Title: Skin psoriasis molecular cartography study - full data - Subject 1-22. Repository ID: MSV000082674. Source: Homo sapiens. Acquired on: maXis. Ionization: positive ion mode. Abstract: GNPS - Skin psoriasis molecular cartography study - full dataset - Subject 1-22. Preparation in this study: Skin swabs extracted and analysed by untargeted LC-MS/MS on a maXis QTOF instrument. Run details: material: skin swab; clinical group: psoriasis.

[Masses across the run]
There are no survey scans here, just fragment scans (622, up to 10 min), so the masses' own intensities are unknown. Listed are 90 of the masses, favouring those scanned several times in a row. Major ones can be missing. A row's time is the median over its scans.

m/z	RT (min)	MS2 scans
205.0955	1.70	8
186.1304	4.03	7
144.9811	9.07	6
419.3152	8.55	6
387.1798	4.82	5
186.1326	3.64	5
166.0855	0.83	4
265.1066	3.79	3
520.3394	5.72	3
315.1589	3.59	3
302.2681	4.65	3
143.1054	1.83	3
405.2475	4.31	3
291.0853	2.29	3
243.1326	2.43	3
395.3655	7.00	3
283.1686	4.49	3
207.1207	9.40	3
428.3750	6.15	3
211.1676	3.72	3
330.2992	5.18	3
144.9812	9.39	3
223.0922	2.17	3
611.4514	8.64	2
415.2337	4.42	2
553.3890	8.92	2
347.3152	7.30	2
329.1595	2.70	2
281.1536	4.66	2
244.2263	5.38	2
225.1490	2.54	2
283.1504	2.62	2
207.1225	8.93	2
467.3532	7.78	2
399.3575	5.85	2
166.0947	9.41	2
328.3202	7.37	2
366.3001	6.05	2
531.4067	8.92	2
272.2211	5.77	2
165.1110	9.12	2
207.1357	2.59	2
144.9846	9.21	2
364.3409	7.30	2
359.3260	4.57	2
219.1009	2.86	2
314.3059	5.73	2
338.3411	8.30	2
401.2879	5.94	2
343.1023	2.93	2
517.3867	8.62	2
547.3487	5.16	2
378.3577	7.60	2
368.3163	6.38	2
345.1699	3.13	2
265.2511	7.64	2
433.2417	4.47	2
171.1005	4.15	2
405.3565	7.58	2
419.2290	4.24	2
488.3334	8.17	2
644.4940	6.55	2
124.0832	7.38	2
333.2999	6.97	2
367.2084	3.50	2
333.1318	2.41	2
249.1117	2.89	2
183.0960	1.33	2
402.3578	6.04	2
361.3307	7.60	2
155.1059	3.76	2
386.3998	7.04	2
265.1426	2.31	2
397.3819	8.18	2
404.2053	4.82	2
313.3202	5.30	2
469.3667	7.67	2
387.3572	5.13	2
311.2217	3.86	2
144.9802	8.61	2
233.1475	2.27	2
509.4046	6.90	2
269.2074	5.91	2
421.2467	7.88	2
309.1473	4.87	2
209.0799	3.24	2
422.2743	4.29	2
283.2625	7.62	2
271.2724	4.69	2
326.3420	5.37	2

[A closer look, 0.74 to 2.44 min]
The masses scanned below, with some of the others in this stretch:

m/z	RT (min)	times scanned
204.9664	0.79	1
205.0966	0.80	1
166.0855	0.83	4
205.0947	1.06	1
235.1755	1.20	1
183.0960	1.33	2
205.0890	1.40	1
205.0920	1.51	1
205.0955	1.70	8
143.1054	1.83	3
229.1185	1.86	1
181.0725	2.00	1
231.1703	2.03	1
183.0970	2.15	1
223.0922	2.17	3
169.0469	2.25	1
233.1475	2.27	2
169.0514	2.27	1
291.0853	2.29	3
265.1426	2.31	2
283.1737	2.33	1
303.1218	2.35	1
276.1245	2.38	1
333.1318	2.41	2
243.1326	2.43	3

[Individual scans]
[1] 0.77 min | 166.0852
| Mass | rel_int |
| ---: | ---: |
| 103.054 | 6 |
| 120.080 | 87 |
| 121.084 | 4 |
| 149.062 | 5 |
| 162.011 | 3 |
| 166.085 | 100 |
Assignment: C9H11NO2, seen as [M+H]+; assigned to Phenylalanine, NC(Cc1ccccc1)C(=O)O. Confidence 0.93. Likely class: Carboxylic acids and derivatives.
Chance of each structure for C9H11NO2 [M+H]+:
  Phenylalanine, NC(Cc1ccccc1)C(=O)O 0.93
  not listed 0.07
Assigned peaks:
  103.054 C8H7+
  120.080 C8H10N+ phenylalanine immonium
  166.085 C9H12NO2+ precursor

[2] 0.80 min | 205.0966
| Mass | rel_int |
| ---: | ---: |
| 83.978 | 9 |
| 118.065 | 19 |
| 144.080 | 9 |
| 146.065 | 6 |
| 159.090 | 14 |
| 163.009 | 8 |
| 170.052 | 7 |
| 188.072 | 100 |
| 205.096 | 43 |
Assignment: Tryptophan, C11H12N2O2, [M+H]+, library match (level 2). SMILES NC(Cc1c[nH]c2ccccc12)C(=O)O Alternative with the same formula: O=C(O)CNCc1c[nH]c2ccccc12.
Assigned peaks:
  118.065 C8H8N+
  144.080 C10H10N+
  188.072 C11H10NO2+
  205.096 C11H13N2O2+ precursor

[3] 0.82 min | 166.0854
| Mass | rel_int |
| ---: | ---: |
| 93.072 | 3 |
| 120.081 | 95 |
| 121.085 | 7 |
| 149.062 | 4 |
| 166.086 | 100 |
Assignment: C9H11NO2, seen as [M+H]+; assigned to Phenylalanine, NC(Cc1ccccc1)C(=O)O. Confidence 0.93.
Chance of each structure for C9H11NO2 [M+H]+:
  Phenylalanine, NC(Cc1ccccc1)C(=O)O 0.93
  not listed 0.07
Assigned peaks:
  120.081 C8H10N+ phenylalanine immonium
  166.086 C9H12NO2+ precursor

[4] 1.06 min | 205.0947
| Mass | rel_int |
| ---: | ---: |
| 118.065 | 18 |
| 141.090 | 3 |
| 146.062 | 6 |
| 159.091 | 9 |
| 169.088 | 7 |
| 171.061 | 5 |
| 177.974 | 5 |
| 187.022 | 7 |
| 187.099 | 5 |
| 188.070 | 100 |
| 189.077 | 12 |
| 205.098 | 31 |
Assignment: Fragments with one fitting formula: 159.091 C10H11N2+.

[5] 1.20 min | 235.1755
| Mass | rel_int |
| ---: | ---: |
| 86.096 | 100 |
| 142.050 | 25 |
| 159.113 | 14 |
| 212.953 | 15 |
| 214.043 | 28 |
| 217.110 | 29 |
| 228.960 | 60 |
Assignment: Fragments with one fitting formula: 86.096 C5H12N+. Often a marker: 86.096 (leucine or isoleucine immonium); isomers are possible.

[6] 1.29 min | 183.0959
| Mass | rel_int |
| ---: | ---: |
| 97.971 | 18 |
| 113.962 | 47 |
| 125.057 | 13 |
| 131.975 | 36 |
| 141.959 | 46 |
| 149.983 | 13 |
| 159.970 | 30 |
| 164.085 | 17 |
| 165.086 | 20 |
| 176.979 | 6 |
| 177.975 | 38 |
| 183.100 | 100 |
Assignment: Reads as inorganic or metal-containing ion. Confidence 0.80.

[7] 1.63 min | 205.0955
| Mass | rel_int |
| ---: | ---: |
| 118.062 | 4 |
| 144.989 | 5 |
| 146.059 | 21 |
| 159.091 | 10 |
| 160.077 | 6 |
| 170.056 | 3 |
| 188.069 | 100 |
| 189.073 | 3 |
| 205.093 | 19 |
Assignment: Neutral formula C11H12N2O2 ([M+H]+); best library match Tryptophan, SMILES NC(Cc1c[nH]c2ccccc12)C(=O)O. The isomer O=C(O)CNCc1c[nH]c2ccccc12 fits about as well.
Assigned peaks:
  146.059 C9H8NO+
  159.091 C10H11N2+
  188.069 C11H10NO2+

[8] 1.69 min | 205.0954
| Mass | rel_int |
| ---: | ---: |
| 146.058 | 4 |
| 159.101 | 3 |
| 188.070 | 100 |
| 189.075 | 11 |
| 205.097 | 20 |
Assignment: C11H12N2O2, seen as [M+H]+; assigned to Tryptophan, NC(Cc1c[nH]c2ccccc12)C(=O)O. Confidence 0.96.
Chance of each structure for C11H12N2O2 [M+H]+:
  Tryptophan, NC(Cc1c[nH]c2ccccc12)C(=O)O 0.96
  not listed 0.04
Assigned peaks:
  188.070 C11H10NO2+
  205.097 C11H13N2O2+ precursor

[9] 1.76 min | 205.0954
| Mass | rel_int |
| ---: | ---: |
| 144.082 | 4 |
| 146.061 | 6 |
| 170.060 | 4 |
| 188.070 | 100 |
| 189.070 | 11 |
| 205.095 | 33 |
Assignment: Likely Tryptophan, NC(Cc1c[nH]c2ccccc12)C(=O)O (C11H12N2O2, [M+H]+). Confidence 0.82.
Chance of each structure for C11H12N2O2 [M+H]+:
  Tryptophan, NC(Cc1c[nH]c2ccccc12)C(=O)O 0.82
  not listed 0.18
Assigned peaks:
  146.061 C9H8NO+
  188.070 C11H10NO2+
  205.095 C11H13N2O2+ precursor

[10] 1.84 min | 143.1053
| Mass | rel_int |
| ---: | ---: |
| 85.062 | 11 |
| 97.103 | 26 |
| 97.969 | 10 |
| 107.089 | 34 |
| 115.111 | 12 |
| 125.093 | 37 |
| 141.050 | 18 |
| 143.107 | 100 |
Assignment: The ion is C8H15O2+. This scan alone may not settle the call.

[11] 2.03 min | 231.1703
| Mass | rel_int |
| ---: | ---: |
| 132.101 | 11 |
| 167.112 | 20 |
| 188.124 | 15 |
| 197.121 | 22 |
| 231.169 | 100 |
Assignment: Best ion formula, uncertain: C11H23N2O3+. This scan alone may not settle the call.

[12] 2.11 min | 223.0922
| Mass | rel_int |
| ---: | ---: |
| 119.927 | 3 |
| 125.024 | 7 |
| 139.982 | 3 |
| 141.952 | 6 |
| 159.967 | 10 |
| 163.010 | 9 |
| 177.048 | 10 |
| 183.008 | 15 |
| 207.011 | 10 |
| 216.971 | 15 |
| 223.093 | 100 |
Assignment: Best ion formula, uncertain: C10H16NaO4+. This scan alone may not settle the call.

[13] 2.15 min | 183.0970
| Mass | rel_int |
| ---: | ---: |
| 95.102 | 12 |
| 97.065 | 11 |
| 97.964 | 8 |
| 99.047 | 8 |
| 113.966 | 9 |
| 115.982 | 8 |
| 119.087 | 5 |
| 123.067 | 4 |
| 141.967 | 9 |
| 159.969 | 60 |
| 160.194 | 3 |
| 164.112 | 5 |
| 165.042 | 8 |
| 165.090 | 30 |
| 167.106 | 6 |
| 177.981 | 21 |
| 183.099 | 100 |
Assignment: Reads as inorganic or metal-containing ion. This scan alone may not settle the call. Confidence 0.67.

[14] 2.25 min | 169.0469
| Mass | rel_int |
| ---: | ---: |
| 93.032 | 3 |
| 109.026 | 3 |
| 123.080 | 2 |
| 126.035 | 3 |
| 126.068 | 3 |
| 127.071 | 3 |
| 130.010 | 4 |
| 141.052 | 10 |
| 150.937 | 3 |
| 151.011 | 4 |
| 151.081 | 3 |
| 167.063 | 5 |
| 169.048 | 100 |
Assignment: Best ion formula, uncertain: C6H10NaO4+. This scan alone may not settle the call.

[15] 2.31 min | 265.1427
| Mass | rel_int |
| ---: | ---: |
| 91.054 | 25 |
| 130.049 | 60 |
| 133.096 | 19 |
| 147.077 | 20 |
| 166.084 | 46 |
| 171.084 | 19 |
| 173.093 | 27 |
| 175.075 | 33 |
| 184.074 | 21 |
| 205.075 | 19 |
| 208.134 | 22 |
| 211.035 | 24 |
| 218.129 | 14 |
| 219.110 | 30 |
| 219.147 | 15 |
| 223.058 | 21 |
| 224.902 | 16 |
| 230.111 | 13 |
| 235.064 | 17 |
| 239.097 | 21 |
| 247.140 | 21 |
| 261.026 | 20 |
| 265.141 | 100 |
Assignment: Fragments with one fitting formula: 133.096 C5H13N2O2+, 91.054 C7H7+. Often a marker: 91.054 (benzyl or tropylium); isomers are possible.

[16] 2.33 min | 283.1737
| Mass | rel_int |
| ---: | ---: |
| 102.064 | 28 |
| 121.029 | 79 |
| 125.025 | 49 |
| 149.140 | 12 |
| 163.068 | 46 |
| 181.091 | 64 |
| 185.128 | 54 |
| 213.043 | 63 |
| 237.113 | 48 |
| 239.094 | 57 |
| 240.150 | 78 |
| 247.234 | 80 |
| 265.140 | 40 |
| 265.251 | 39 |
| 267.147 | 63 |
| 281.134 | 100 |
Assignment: The ion is C12H27O7+. This scan alone may not settle the call. Much of the strong signal is not assigned to this ion.

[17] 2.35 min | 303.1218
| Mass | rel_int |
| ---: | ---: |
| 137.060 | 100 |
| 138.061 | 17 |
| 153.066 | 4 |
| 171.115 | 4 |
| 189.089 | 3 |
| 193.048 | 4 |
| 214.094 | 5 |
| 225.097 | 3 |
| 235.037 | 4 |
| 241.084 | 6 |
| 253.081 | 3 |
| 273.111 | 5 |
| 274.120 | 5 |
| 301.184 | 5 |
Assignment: Ion C17H19O5+, likely [M+H]+ of C17H18O5; structure open. This scan alone may not settle the call. Confidence 0.79.
Chance of each structure for C17H18O5 [M+H]+:
  1,3-bis(4-hydroxy-2-methoxyphenyl)propan-1-one, COc1cc(O)ccc1CCC(=O)c1ccc(O)cc1OC 0.10
  1,3-bis(2-hydroxy-4-methoxyphenyl)propan-1-one, COc1ccc(CCC(=O)c2ccc(OC)cc2O)c(O)c1 0.03
  COc1ccc(CCC(=O)c2c(O)cc(C)cc2O)cc1O 0.03
  not listed 0.84
Assigned peaks:
  137.060 C8H9O2+
  241.084 C15H13O3+
  273.111 C16H17O4+

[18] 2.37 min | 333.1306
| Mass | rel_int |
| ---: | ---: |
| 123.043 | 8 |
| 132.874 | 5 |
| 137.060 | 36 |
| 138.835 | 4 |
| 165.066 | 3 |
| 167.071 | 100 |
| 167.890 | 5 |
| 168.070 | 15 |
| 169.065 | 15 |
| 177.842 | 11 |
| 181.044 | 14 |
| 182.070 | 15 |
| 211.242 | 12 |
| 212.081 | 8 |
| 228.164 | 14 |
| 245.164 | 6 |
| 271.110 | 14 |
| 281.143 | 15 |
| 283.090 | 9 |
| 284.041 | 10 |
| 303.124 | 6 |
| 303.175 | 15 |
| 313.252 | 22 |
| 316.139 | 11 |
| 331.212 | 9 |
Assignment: The ion is C18H21O6+. This scan alone may not settle the call.

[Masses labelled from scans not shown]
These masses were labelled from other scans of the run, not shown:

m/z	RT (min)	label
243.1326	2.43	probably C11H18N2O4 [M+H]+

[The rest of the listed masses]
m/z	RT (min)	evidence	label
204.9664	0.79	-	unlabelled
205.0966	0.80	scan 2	putatively Tryptophan or an isomer, C11H12N2O2 [M+H]+
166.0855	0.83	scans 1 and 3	Phenylalanine, C9H11NO2 [M+H]+
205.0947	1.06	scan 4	unlabelled
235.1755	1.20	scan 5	unlabelled
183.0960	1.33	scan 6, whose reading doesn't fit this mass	unlabelled
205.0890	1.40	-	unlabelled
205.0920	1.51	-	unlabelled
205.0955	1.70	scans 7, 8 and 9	putatively Tryptophan or an isomer, C11H12N2O2 [M+H]+
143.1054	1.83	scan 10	probably C8H15O2+
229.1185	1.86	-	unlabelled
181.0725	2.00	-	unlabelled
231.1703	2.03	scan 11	tentatively C11H23N2O3+
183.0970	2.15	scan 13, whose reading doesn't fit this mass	unlabelled
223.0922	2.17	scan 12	tentatively C10H16NaO4+
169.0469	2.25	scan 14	tentatively C6H10NaO4+
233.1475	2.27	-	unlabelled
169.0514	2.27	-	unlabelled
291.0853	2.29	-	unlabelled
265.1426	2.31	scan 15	unlabelled
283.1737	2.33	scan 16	probably C12H27O7+ (the spectrum may be mixed)
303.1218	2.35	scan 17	probably C17H18O5 [M+H]+
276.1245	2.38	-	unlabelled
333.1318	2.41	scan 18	probably C18H21O6+